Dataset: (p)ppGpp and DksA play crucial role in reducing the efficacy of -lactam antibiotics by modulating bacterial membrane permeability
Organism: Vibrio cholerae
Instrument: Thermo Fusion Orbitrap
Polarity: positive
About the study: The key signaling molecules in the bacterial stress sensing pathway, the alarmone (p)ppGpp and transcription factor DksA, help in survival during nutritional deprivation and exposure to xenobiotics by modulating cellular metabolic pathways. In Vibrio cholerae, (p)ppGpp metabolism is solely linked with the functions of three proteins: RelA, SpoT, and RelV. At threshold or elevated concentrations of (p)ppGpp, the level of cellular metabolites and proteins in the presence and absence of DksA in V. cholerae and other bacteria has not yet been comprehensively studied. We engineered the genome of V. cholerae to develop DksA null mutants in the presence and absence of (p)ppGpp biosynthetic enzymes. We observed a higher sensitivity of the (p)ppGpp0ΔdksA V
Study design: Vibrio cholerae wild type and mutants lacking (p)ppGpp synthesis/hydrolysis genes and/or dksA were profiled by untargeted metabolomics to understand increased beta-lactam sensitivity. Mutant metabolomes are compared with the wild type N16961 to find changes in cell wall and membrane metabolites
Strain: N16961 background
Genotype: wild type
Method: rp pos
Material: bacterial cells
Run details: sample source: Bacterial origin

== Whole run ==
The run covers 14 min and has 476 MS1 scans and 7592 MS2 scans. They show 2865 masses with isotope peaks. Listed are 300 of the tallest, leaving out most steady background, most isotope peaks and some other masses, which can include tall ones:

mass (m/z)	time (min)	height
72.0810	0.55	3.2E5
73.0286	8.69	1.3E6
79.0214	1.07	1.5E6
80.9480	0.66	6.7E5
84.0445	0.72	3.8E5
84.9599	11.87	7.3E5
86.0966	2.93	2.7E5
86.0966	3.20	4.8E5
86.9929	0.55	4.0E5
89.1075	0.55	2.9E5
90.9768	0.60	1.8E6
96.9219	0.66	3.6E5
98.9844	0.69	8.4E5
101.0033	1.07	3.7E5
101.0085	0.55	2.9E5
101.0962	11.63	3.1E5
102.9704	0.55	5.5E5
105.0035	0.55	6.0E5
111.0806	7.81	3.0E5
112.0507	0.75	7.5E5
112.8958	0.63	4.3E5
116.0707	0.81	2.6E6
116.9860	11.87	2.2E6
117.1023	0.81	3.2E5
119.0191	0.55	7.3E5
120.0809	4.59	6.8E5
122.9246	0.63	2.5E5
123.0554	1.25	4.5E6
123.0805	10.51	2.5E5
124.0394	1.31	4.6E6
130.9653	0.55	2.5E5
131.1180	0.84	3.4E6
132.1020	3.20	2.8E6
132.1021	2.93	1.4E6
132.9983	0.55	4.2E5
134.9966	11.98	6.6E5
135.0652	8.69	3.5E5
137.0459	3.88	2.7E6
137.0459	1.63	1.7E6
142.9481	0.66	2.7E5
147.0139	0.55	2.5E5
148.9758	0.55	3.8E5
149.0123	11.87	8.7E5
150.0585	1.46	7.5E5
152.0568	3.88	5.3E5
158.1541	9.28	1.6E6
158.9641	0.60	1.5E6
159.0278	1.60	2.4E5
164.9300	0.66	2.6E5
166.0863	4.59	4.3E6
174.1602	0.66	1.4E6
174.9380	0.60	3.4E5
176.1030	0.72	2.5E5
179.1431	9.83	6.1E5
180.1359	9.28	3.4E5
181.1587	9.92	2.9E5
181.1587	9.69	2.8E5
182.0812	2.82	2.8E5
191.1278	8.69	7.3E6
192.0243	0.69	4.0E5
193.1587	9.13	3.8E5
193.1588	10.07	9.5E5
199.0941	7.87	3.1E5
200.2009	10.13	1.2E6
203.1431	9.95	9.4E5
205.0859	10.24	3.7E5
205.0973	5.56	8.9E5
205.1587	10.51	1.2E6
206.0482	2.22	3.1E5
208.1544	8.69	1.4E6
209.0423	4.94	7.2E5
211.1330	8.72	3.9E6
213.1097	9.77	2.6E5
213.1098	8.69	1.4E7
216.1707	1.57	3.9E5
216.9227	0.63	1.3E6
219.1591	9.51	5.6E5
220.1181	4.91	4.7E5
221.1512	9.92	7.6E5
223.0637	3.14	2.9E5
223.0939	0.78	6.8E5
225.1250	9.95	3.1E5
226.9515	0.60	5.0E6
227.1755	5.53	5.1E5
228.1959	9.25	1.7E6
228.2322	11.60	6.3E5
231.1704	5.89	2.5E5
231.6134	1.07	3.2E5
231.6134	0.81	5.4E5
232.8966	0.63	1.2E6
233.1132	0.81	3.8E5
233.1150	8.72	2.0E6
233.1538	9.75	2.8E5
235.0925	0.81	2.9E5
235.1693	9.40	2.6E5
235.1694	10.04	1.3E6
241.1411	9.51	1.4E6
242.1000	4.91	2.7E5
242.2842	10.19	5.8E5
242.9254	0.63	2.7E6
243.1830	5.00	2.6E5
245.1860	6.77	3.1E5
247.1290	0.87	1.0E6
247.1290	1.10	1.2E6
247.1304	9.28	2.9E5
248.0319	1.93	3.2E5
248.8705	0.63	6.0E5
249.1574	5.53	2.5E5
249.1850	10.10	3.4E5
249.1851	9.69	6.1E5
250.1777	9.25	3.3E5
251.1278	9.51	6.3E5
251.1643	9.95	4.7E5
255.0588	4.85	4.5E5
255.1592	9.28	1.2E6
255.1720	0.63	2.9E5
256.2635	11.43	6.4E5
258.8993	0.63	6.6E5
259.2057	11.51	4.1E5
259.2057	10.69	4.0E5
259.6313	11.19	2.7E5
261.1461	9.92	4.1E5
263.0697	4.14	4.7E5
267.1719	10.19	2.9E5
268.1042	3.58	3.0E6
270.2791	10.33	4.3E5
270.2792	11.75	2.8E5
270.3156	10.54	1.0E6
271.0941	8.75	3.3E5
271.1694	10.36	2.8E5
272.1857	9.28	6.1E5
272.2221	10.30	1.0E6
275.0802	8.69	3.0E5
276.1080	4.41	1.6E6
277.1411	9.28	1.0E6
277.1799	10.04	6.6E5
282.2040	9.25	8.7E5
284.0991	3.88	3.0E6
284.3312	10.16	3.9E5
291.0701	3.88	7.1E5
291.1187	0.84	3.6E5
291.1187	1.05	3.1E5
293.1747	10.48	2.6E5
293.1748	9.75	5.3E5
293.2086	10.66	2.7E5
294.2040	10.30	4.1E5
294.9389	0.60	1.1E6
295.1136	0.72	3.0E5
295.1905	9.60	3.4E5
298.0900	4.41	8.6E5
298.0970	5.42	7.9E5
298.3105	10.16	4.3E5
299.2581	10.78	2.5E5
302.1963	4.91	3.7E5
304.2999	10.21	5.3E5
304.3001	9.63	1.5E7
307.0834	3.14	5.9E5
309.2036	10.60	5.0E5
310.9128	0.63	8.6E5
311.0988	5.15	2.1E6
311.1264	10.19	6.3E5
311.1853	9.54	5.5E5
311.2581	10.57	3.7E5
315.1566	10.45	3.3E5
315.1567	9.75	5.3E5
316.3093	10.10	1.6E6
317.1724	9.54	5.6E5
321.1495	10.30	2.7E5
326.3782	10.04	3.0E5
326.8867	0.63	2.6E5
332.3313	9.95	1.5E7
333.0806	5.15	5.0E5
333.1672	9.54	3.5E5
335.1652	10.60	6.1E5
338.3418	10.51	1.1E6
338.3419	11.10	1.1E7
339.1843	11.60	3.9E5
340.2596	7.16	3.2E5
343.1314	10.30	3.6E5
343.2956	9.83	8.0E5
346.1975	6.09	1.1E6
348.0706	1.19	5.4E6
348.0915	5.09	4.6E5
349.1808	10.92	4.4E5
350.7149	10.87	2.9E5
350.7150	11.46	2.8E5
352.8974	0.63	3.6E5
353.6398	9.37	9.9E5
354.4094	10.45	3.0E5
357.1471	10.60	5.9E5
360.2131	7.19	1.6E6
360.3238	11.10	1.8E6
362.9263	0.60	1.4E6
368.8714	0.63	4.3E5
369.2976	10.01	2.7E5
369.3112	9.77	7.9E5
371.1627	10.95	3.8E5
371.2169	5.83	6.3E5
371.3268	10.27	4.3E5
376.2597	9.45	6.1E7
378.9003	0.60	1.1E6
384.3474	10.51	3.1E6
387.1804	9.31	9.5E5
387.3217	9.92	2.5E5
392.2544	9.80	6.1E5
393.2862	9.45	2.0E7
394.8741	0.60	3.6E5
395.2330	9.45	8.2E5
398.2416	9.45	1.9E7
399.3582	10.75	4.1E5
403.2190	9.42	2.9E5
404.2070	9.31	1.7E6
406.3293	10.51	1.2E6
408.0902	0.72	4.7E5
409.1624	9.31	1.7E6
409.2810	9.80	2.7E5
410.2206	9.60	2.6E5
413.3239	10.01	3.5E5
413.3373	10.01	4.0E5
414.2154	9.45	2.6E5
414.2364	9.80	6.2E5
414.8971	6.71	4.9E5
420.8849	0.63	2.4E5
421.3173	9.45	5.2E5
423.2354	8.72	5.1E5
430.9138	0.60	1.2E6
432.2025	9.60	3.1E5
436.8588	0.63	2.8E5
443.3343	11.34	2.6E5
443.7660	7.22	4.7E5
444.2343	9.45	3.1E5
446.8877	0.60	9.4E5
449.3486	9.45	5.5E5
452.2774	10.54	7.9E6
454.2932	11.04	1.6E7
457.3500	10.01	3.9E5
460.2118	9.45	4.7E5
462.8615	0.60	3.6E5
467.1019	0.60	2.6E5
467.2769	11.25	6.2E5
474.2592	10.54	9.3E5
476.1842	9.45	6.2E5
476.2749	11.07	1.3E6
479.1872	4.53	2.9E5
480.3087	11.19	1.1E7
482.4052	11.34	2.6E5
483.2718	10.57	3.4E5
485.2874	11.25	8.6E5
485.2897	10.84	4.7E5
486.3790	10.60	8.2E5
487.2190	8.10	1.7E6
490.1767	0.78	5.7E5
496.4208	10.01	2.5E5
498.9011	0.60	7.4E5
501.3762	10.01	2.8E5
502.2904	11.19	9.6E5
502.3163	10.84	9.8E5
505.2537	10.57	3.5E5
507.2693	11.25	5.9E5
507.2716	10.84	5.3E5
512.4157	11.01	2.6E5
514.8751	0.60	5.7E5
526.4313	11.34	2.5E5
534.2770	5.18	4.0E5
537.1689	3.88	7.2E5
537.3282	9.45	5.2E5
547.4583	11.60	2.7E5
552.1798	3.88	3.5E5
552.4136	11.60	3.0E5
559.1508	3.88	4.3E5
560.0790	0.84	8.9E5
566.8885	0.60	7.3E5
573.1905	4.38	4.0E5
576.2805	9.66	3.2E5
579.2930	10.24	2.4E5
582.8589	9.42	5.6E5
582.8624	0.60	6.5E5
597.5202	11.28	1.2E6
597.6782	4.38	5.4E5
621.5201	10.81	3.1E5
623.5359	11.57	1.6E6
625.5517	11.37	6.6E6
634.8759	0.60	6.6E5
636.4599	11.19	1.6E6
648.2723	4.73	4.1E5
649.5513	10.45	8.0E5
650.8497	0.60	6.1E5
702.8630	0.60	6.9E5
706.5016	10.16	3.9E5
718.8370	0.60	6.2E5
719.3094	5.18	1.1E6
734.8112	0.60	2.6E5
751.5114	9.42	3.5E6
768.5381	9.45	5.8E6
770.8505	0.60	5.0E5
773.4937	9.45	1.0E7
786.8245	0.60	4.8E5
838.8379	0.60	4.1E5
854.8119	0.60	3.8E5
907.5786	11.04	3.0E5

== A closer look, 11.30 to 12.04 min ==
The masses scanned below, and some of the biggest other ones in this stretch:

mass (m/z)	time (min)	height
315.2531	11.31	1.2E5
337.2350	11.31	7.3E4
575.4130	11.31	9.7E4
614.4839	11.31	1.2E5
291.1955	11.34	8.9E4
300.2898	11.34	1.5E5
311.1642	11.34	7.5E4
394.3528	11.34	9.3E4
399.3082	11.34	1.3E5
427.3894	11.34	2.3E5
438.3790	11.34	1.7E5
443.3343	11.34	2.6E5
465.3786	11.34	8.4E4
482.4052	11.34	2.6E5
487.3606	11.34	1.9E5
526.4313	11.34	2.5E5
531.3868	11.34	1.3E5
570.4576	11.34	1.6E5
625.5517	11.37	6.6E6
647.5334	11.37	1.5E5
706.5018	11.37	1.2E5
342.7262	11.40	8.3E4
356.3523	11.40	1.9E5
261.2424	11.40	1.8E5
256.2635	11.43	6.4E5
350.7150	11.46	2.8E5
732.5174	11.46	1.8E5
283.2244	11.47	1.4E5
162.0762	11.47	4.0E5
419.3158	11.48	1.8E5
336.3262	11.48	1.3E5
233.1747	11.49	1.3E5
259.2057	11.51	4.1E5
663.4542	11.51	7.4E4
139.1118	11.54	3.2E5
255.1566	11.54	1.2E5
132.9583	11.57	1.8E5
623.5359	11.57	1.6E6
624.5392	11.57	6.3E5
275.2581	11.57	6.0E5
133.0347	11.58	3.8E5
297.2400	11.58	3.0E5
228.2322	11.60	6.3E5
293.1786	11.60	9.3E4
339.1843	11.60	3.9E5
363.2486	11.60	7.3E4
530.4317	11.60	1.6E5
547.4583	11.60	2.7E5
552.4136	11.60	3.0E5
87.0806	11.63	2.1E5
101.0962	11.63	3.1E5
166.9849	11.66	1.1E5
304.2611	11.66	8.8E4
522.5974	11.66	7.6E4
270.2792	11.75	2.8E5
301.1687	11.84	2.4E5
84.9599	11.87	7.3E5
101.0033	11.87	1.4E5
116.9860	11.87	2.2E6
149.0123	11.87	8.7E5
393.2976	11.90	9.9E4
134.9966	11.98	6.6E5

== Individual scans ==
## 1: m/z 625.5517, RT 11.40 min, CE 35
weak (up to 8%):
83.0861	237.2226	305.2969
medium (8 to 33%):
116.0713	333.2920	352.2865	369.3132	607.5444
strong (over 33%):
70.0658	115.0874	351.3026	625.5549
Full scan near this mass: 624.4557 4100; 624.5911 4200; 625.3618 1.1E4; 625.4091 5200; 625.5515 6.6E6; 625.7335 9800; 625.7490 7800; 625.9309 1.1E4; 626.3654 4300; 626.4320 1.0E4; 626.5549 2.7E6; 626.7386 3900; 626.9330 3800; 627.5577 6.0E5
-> Tentatively CCCCCCCCCCCCCCCC(=O)OC(CCCCCCCCCCCCC)CC(=O)NC(CCCN)C(=O)O or a related isomer (C37H72N2O5, [M+H]+). Estimated probability 0.52. Class: Carboxylic acids and derivatives.
Chance of each structure for C37H72N2O5 [M+H]+: CCCCCCCCCCCCCCCC(=O)OC(CCCCCCCCCCCCC)CC(=O)NC(CCCN)C(=O)O (0.42); CCCCCCCCCCCCCCCC(=O)OC(CCCCCCCC)CCCCCCC(=O)NC(CCCN)C(=O)O (0.04); other (0.54)
Assigned peaks: 625.5549 C37H73N2O5+ precursor; 607.5444 C37H71N2O4+ (H2O lost); 369.3132 C21H41N2O3+; 352.2865 C21H38NO3+; 351.3026 C21H39N2O2+; 333.2920 C21H37N2O+; 237.2226 C16H29O+; 116.0713 C5H10NO2+; 115.0874 C5H11N2O+; 70.0658 C4H8N+

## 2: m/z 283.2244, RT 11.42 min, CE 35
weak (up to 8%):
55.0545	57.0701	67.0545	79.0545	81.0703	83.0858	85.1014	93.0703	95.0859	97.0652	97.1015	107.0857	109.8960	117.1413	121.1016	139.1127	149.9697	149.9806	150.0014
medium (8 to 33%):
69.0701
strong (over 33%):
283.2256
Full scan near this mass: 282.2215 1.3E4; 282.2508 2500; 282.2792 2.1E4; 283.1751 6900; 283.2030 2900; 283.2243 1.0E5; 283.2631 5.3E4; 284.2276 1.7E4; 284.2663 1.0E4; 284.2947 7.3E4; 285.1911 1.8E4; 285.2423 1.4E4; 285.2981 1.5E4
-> Ion C15H32NaO3+, likely [M+Na]+ of C15H32O3; structure open. Estimated probability 0.90. Class: Organooxygen compounds. This ion alone may not settle the call.
Assigned peaks: 283.2256 C15H32NaO3+ precursor; 139.1127 C9H15O+; 121.1016 C9H13+; 107.0857 C8H11+; 97.1015 C7H13+; 97.0652 C6H9O+; 95.0859 C7H11+; 93.0703 C7H9+; 85.1014 C6H13+ (C9H19NaO3 lost); 83.0858 C6H11+; 81.0703 C6H9+; 79.0545 C6H7+; 69.0701 C5H9+; 67.0545 C5H7+; 57.0701 C4H9+; 55.0545 C4H7+

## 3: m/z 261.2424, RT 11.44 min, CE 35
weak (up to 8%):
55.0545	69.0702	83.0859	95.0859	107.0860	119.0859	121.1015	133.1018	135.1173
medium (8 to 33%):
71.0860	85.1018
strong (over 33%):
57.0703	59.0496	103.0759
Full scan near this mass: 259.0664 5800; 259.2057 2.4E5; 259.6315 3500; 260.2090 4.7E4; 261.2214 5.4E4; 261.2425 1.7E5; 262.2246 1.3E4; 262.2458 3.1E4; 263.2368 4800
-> Ion C15H33O3+, likely [M+H]+ of C15H32O3; structure open. Estimated probability 0.94. Class: Organooxygen compounds.
Chance of each structure for C15H32O3 [M+H]+: 1-[2-(2-methoxyethoxy)ethoxy]decane, CCCCCCCCCCOCCOCCOC (0.45); other (0.55)
Assigned peaks: 121.1015 C9H13+; 103.0759 C5H11O2+ (C10H22O lost); 95.0859 C7H11+; 85.1018 C6H13+ (C9H20O3 lost); 83.0859 C6H11+; 71.0860 C5H11+ (C10H22O3 lost); 69.0702 C5H9+; 59.0496 C3H7O+; 57.0703 C4H9+

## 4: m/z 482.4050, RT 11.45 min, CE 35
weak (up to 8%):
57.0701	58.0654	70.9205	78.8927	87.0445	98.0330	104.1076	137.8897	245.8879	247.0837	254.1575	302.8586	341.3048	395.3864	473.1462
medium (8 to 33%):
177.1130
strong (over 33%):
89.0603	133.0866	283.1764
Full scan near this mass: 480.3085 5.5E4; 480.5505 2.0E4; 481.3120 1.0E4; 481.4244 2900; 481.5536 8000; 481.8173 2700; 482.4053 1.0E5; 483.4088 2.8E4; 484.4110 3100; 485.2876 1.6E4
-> Ion C25H56NO7+, likely [M+NH4]+ of C25H52O7; structure open. Estimated probability 0.90. Class: Organooxygen compounds.
Chance of each structure for C25H52O7 [M+NH4]+: CCCCCCCCCCCCCOCCOCCOCCOCCOCCOCCO (0.28); CCCCCCCCCCCC(C)OCCOCCOCCOCCOCCOCCO (in silico) (0.06); other (0.66)
Assigned peaks: 283.1764 C12H27O7+ (C13H29N lost); 87.0445 C4H7O2+; 57.0701 C4H9+

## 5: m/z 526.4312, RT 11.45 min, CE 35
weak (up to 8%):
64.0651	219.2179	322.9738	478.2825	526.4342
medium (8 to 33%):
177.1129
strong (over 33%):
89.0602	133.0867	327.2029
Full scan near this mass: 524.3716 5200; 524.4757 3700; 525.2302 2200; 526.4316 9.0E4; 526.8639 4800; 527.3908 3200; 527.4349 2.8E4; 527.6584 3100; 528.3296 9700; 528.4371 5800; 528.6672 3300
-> Ion C27H60NO8+, likely [M+NH4]+ of C27H56O8; structure open. Estimated probability 0.97. Class: Organooxygen compounds.
Chance of each structure for C27H56O8 [M+NH4]+: CCCCCCCCCCCCCOCCOCCOCCOCCOCCOCCOCCO (0.19); CCCCCCCCCCCC(C)OCCOCCOCCOCCOCCOCCOCCO (in silico) (0.10); other (0.71)
Assigned peaks: 526.4342 C27H60NO8+ precursor; 327.2029 C14H31O8+ (C13H29N lost)

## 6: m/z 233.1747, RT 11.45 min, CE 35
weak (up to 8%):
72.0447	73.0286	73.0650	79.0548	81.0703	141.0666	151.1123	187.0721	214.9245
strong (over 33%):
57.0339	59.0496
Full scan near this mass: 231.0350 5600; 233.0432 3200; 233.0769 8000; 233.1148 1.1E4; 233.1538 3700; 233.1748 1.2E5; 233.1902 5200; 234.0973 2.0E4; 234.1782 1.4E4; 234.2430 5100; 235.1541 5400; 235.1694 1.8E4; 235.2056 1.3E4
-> Composition C12H25O4+; not identified further. Estimated probability 0.99.
Assigned peaks: 81.0703 C6H9+; 59.0496 C3H7O+ (C9H18O3 lost); 57.0339 C3H5O+ (C9H20O3 lost)

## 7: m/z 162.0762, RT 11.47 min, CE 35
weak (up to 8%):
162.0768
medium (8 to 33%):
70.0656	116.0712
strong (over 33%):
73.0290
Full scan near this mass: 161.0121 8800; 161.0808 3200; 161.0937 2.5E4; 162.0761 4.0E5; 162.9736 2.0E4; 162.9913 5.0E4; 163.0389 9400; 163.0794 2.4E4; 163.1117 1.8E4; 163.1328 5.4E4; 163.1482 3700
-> Composition C6H12NO4+; not identified further. Estimated probability 0.99.
Assigned peaks: 162.0768 C6H12NO4+ precursor; 116.0712 C5H10NO2+ (CH2O2 lost); 73.0290 C3H5O2+ (C3H7NO2 lost); 70.0656 C4H8N+ (C2H4O4 lost)

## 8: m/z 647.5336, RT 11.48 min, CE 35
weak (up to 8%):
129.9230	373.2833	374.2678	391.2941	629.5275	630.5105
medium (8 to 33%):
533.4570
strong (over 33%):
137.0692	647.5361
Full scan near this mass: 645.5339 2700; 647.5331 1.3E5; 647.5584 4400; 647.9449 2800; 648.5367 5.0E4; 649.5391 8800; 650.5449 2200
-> Comes out with scan 1, and together they fit one molecule, C37H72N2O5, as [M+H]+ there and [M+Na]+ here. The ion is then C37H72N2NaO5+.
Assigned peaks: 647.5361 C37H72N2NaO5+ precursor; 630.5105 C37H69NNaO5+ (NH3 lost); 629.5275 C37H70N2NaO4+ (H2O lost); 533.4570 C32H62NaO4+ (C5H10N2O lost); 391.2941 C21H40N2NaO3+; 374.2678 C21H37NNaO3+; 373.2833 C21H38N2NaO2+; 137.0692 C5H10N2NaO+

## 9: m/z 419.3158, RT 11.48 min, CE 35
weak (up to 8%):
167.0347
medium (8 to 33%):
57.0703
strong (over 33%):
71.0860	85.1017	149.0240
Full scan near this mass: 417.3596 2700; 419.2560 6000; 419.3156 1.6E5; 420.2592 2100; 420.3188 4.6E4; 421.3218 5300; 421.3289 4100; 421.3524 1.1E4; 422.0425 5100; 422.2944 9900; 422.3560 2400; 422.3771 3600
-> Level 4: C26H42O4 | [M+H]+.
Assigned peaks: 167.0347 C8H7O4+; 149.0240 C8H5O3+; 85.1017 C6H13+; 71.0860 C5H11+; 57.0703 C4H9+

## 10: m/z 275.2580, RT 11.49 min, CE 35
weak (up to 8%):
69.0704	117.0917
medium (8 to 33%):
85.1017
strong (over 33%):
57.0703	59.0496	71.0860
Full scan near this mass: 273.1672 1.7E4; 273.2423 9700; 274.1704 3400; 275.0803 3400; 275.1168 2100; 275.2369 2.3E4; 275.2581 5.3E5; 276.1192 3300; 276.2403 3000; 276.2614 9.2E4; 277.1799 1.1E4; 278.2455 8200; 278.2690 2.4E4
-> Ion C16H35O3+, likely [M+H]+ of C16H34O3; structure open. Estimated probability 0.99.
Chance of each structure for C16H34O3 [M+H]+: 1-(1-decoxypropan-2-yloxy)propan-2-ol, CCCCCCCCCCOCC(C)OCC(C)O (0.11); CC(C)CCCC(C)CCOCC(C)OCC(C)O (in silico) (0.08); other (0.81)
Assigned peaks: 117.0917 C6H13O2+ (C10H22O lost); 85.1017 C6H13+ (C10H22O3 lost); 71.0860 C5H11+; 69.0704 C5H9+; 59.0496 C3H7O+; 57.0703 C4H9+

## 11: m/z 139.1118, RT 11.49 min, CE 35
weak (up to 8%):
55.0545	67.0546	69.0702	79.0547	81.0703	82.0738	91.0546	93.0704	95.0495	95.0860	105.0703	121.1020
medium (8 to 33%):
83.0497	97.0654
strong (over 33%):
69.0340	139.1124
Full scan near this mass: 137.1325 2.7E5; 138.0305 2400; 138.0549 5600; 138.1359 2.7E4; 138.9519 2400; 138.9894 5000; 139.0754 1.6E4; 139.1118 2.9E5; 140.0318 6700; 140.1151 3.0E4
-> Isophorone, C9H14O, [M+H]+, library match (level 2). SMILES C1=C(C)CC(C)(C)CC1=O. Class: Organic oxygen compounds / Organooxygen compounds.
Assigned peaks: 139.1124 C9H15O+ precursor; 121.1020 C9H13+ (H2O lost); 105.0703 C8H9+; 97.0654 C6H9O+ (C3H6 lost); 95.0860 C7H11+ (C2H4O lost); 95.0495 C6H7O+ (C3H8 lost); 93.0704 C7H9+ (C2H6O lost); 91.0546 C7H7+; 83.0497 C5H7O+ (C4H8 lost); 81.0703 C6H9+ (C3H6O lost); 79.0547 C6H7+ (C3H8O lost); 69.0340 C4H5O+ (C5H10 lost); 67.0546 C5H7+ (C4H8O lost)

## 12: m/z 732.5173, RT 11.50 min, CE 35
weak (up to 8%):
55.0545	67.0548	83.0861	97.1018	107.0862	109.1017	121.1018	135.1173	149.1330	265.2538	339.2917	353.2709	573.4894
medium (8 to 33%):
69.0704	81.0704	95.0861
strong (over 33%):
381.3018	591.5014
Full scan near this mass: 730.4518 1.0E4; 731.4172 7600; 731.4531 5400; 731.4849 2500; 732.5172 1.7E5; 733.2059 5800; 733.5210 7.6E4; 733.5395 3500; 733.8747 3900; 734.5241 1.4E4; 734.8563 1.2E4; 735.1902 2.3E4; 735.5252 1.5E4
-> Composition C39H75NO9P+; not identified further. Estimated probability 0.92. Class: Glycerophospholipids.
Assigned peaks: 591.5014 C37H67O5+ (C2H8NO4P lost); 573.4894 C37H65O4+; 381.3018 C23H41O4+; 353.2709 C21H37O4+; 339.2917 C21H39O3+; 265.2538 C18H33O+; 135.1173 C10H15+; 121.1018 C9H13+; 109.1017 C8H13+; 97.1018 C7H13+; 95.0861 C7H11+; 83.0861 C6H11+; 81.0704 C6H9+; 69.0704 C5H9+; 67.0548 C5H7+

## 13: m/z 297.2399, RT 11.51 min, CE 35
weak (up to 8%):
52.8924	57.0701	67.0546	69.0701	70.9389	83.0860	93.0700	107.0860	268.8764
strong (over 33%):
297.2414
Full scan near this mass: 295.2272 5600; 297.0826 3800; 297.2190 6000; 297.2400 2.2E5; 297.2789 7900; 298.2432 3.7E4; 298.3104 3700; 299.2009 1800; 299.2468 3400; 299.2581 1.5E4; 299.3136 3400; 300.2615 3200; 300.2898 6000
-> Ion C16H34NaO3+, likely [M+Na]+ of C16H34O3; structure open. This ion alone may not settle the call. Estimated probability 0.92.
Assigned peaks: 297.2414 C16H34NaO3+ precursor; 107.0860 C8H11+; 93.0700 C7H9+; 83.0860 C6H11+; 69.0701 C5H9+; 67.0546 C5H7+; 57.0701 C4H9+

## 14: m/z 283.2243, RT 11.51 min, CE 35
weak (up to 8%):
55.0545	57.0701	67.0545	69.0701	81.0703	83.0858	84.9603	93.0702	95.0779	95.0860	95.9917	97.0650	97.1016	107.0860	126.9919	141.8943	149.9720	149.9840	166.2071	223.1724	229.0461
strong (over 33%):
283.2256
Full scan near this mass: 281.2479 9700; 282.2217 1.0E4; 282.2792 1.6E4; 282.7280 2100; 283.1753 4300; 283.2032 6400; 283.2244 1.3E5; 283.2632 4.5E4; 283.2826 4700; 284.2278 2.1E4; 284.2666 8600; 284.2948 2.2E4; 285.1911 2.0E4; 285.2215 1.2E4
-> Ion C15H32NaO3+, likely [M+Na]+ of C15H32O3; structure open. Estimated probability 0.90. Class: Organooxygen compounds. This ion alone may not settle the call.
Assigned peaks: 283.2256 C15H32NaO3+ precursor; 107.0860 C8H11+; 97.1016 C7H13+; 97.0650 C6H9O+; 95.0860 C7H11+; 93.0702 C7H9+; 83.0858 C6H11+; 81.0703 C6H9+; 69.0701 C5H9+; 67.0545 C5H7+; 57.0701 C4H9+; 55.0545 C4H7+

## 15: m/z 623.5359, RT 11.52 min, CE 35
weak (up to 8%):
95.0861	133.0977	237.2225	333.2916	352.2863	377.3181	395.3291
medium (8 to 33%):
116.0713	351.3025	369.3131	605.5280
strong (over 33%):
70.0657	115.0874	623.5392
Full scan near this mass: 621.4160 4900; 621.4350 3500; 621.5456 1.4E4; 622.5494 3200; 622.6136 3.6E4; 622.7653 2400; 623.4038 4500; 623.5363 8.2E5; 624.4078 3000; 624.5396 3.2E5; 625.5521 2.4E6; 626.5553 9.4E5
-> Ion C37H71N2O5+, likely [M+H]+ of C37H70N2O5; structure open. Estimated probability 0.95. Class: Carboxylic acids and derivatives.
Chance of each structure for C37H70N2O5 [M+H]+: CCCCCCC=CCCCCCCCC(=O)OC(CCCCCCCCCCCCC)CC(=O)NC(CCCN)C(=O)O (in silico) (0.12); CCCCCCC=CCCCCCCCC(=O)OC(CCCCCCCC)CCCCCCC(=O)NC(CCCN)C(=O)O (0.10); CCCCCCC=CCCCCCCCC(=O)OC(CCCCCCC)CCCCCCCC(=O)NC(CCCN)C(=O)O (in silico) (0.03); other (0.75)
Assigned peaks: 623.5392 C37H71N2O5+ precursor; 605.5280 C37H69N2O4+ (H2O lost); 395.3291 C23H43N2O3+; 377.3181 C23H41N2O2+; 369.3131 C21H41N2O3+; 352.2863 C21H38NO3+; 351.3025 C21H39N2O2+; 333.2916 C21H37N2O+; 237.2225 C16H29O+; 116.0713 C5H10NO2+; 115.0874 C5H11N2O+; 70.0657 C4H8N+

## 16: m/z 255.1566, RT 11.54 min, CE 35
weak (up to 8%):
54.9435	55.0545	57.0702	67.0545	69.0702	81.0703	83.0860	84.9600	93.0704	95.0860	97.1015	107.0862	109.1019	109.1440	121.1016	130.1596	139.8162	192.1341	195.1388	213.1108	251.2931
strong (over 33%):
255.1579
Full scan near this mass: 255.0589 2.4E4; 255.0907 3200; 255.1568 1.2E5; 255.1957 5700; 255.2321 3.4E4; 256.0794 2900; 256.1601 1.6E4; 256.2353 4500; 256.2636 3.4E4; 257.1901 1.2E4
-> Composition C12H24NaO4+; not identified further. This ion alone may not settle the call. Estimated probability 0.95.
Assigned peaks: 255.1579 C12H24NaO4+ precursor; 213.1108 C9H18NaO4+ (C3H6 lost); 195.1388 C12H19O2+; 121.1016 C9H13+; 109.1019 C8H13+; 107.0862 C8H11+; 97.1015 C7H13+ (C5H11NaO4 lost); 95.0860 C7H11+; 93.0704 C7H9+; 83.0860 C6H11+ (C6H13NaO4 lost); 81.0703 C6H9+; 69.0702 C5H9+ (C7H15NaO4 lost); 67.0545 C5H7+; 57.0702 C4H9+ (C8H15NaO4 lost); 55.0545 C4H7+

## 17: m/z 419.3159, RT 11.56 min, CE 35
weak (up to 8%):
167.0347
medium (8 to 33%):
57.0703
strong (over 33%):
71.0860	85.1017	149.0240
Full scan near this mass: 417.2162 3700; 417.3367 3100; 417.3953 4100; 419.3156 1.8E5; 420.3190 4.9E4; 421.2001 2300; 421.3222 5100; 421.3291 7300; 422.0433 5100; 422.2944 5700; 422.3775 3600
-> Formula only (level 4): C26H42O4, [M+H]+.
Assigned peaks: 167.0347 C8H7O4+; 149.0240 C8H5O3+; 85.1017 C6H13+; 71.0860 C5H11+; 57.0703 C4H9+

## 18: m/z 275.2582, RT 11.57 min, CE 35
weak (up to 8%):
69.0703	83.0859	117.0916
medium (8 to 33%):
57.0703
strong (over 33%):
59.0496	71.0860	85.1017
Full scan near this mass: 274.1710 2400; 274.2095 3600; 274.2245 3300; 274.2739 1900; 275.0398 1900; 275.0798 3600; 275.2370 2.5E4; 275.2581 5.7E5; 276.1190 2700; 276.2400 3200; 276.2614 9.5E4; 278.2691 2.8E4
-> Ion C16H35O3+, likely [M+H]+ of C16H34O3; structure open. Estimated probability 0.99.
Chance of each structure for C16H34O3 [M+H]+: 1-(1-decoxypropan-2-yloxy)propan-2-ol, CCCCCCCCCCOCC(C)OCC(C)O (0.11); CC(C)CCCC(C)CCOCC(C)OCC(C)O (in silico) (0.08); other (0.81)
Assigned peaks: 117.0916 C6H13O2+ (C10H22O lost); 85.1017 C6H13+ (C10H22O3 lost); 83.0859 C6H11+; 71.0860 C5H11+; 69.0703 C5H9+; 59.0496 C3H7O+; 57.0703 C4H9+

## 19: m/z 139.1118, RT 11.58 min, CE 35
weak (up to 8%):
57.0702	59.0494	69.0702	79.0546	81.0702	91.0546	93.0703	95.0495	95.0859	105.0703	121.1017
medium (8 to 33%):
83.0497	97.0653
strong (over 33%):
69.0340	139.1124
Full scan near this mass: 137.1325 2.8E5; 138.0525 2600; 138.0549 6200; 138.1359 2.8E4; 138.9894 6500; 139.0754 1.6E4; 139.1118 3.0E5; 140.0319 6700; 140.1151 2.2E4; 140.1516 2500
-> [M+H]+, C9H14O, CC1=CC(=O)CC(C)(C)C1, Isophorone [level 2]. (Organic oxygen compounds > Organooxygen compounds).
Assigned peaks: 139.1124 C9H15O+ precursor; 121.1017 C9H13+ (H2O lost); 105.0703 C8H9+; 97.0653 C6H9O+ (C3H6 lost); 95.0859 C7H11+ (C2H4O lost); 93.0703 C7H9+ (C2H6O lost); 91.0546 C7H7+; 83.0497 C5H7O+ (C4H8 lost); 81.0702 C6H9+ (C3H6O lost); 79.0546 C6H7+ (C3H8O lost); 69.0340 C4H5O+ (C5H10 lost)

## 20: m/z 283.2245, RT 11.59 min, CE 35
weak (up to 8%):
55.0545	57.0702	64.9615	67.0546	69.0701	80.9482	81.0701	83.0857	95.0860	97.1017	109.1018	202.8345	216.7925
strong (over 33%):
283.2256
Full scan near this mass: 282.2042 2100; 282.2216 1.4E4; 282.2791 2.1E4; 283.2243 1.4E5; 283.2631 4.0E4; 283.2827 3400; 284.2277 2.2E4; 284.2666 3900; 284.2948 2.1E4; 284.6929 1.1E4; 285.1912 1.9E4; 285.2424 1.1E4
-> Ion C15H32NaO3+, likely [M+Na]+ of C15H32O3; structure open. Estimated probability 0.90. Class: Organooxygen compounds. This ion alone may not settle the call.
Assigned peaks: 283.2256 C15H32NaO3+ precursor; 109.1018 C8H13+; 97.1017 C7H13+; 95.0860 C7H11+; 83.0857 C6H11+; 81.0701 C6H9+; 69.0701 C5H9+; 67.0546 C5H7+; 57.0702 C4H9+; 55.0545 C4H7+

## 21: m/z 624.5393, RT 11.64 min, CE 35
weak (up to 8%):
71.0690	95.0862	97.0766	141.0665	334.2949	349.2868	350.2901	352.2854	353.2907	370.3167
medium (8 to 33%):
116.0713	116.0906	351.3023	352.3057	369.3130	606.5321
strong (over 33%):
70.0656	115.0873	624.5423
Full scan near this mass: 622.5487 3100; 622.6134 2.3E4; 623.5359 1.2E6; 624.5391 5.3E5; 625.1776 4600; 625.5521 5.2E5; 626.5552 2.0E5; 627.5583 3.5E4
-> Ion C37H71N2O5+, likely [M+H]+ of C37H70N2O5; structure open. Estimated probability 0.92. Class: Carboxylic acids and derivatives. What was isolated is the M+1 isotope of that ion.

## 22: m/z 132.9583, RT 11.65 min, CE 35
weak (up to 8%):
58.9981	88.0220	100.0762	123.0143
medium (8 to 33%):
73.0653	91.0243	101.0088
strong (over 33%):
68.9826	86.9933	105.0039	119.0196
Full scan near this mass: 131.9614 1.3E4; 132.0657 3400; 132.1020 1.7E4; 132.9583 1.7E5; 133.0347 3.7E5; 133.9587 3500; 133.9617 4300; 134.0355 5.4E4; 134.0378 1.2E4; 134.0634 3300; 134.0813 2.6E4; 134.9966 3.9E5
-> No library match. No confident formula. The spectrum may be mixed.

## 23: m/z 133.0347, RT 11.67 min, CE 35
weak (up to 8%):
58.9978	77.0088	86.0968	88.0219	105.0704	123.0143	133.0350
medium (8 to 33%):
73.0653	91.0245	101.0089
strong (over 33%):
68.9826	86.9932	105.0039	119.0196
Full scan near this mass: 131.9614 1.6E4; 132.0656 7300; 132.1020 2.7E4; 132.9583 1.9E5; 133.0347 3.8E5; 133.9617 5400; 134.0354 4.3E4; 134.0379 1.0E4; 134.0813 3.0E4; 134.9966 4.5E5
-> Likely magnesium adduct ion: MgC3H9O4+. Estimated probability 0.97.

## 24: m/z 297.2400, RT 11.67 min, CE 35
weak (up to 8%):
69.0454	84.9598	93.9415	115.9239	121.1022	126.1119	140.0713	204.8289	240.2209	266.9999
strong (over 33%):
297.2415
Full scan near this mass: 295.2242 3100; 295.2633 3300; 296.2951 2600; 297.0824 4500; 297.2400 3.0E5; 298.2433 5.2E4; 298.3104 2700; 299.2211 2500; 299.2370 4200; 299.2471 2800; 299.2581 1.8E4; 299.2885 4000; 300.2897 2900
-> Composition C16H34NaO3+; not identified further. This ion alone may not settle the call.

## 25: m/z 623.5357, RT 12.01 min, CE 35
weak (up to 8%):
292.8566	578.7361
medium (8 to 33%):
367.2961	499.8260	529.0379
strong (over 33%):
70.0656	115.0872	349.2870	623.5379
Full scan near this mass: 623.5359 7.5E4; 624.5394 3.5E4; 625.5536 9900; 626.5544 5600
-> Composition C37H71N2O5+; not identified further. Estimated probability 0.97. Class: Carboxylic acids and derivatives.
Assigned peaks: 623.5379 C37H71N2O5+ precursor; 367.2961 C21H39N2O3+; 349.2870 C21H37N2O2+; 115.0872 C5H11N2O+; 70.0656 C4H8N+

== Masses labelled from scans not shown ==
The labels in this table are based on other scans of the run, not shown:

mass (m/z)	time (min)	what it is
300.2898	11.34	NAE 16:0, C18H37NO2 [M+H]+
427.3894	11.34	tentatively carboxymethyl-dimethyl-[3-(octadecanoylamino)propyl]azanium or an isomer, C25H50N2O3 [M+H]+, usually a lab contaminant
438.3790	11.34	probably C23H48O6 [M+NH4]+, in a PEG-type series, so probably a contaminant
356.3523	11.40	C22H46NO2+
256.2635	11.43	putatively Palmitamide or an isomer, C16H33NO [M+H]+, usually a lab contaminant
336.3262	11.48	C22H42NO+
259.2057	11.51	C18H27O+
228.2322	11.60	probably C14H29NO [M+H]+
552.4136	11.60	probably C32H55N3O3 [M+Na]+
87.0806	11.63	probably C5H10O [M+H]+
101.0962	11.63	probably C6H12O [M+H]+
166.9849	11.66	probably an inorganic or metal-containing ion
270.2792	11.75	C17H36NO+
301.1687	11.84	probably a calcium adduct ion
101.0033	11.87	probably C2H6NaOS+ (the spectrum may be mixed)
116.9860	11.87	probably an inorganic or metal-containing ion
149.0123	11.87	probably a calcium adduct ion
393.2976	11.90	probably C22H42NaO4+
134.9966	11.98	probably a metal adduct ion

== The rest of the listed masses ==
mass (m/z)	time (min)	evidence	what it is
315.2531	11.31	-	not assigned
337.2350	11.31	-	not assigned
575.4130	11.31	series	likely an ethoxylated polymer, in a series with steps of C2H4O
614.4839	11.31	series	likely an ethoxylated polymer, in a series with steps of C2H4O
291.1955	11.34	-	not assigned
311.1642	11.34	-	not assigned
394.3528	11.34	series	likely an ethoxylated polymer, in a series with steps of C2H4O
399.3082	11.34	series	likely an ethoxylated polymer, in a series with steps of C2H4O
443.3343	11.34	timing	probably [M+Na]+ of the molecule that gives 438.3790 (C23H48O6), in a PEG-type series, so probably a contaminant
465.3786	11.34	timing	probably [M+H]+ of the molecule that gives 482.4052 (C25H52O7), in a PEG-type series, so probably a contaminant
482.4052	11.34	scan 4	probably C25H52O7 [M+NH4]+, in a PEG-type series, so probably a contaminant
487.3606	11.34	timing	probably [M+Na]+ of the molecule that gives 482.4052 (C25H52O7), in a PEG-type series, so probably a contaminant
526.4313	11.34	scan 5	probably C27H56O8 [M+NH4]+, in a PEG-type series, so probably a contaminant
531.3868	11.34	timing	probably [M+Na]+ of the molecule that gives 526.4313 (C27H56O8), in a PEG-type series, so probably a contaminant
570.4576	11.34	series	likely an ethoxylated polymer, in a series with steps of C2H4O
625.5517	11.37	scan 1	tentatively CCCCCCCCCCCCCCCC(=O)OC(CCCCCCCCCCCCC)CC(=O)NC(CCCN)C(=O)O or an isomer, C37H72N2O5 [M+H]+
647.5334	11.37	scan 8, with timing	probably [M+Na]+ of the molecule that gives 625.5517 (C37H72N2O5)
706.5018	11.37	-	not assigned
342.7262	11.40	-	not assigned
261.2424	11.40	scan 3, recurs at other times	probably C15H32O3 [M+H]+ (perhaps background, or a peak's tail)
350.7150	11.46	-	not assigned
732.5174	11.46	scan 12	C39H75NO9P+
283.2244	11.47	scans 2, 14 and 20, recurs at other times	probably C15H32O3 [M+Na]+ (perhaps background, or a peak's tail)
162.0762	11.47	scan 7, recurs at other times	C6H12NO4+ (perhaps background, or a peak's tail)
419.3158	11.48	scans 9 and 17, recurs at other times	probably C26H42O4 [M+H]+ (perhaps background, or a peak's tail)
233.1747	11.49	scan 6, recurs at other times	C12H25O4+ (perhaps background, or a peak's tail)
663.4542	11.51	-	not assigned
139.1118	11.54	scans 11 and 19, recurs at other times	putatively Isophorone, C9H14O [M+H]+ (perhaps background, or a peak's tail)
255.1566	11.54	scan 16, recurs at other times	probably C12H24NaO4+ (perhaps background, or a peak's tail)
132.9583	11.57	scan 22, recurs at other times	not assigned (perhaps background, or a peak's tail)
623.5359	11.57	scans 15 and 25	probably C37H70N2O5 [M+H]+
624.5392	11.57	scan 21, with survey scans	probably an isotope peak of 623.5359
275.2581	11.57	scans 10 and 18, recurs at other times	probably C16H34O3 [M+H]+ (perhaps background, or a peak's tail)
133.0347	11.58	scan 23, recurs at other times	probably a magnesium adduct ion (perhaps background, or a peak's tail)
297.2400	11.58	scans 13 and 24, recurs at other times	probably C16H34O3 [M+Na]+ (perhaps background, or a peak's tail)
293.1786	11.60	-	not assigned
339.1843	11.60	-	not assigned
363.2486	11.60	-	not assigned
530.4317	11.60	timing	probably [M+H]+ of the molecule that gives 552.4136 (C32H55N3O3)
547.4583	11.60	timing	probably [M+NH4]+ of the molecule that gives 552.4136 (C32H55N3O3)
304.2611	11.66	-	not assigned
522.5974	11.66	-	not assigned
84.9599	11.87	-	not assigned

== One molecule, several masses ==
- At 11.34 min, 3 masses probably come from one molecule, C25H52O7, in a PEG-type series, so probably a contaminant: 482.4052 [M+NH4]+, 465.3786 [M+H]+ and 487.3606 [M+Na]+.
- At 11.34 min, 2 masses probably come from one molecule, C27H56O8, in a PEG-type series, so probably a contaminant: 526.4313 [M+NH4]+ and 531.3868 [M+Na]+.
- At 11.34 min, 2 masses probably come from one molecule, C23H48O6, in a PEG-type series, so probably a contaminant: 438.3790 [M+NH4]+ and 443.3343 [M+Na]+.
- At 11.37 min, 2 masses probably come from one molecule, tentatively CCCCCCCCCCCCCCCC(=O)OC(CCCCCCCCCCCCC)CC(=O)NC(CCCN)C(=O)O or an isomer (C37H72N2O5): 625.5517 [M+H]+ and 647.5334 [M+Na]+.
- At 11.60 min, 3 masses probably come from one molecule, C32H55N3O3: 552.4136 [M+Na]+, 530.4317 [M+H]+ and 547.4583 [M+NH4]+.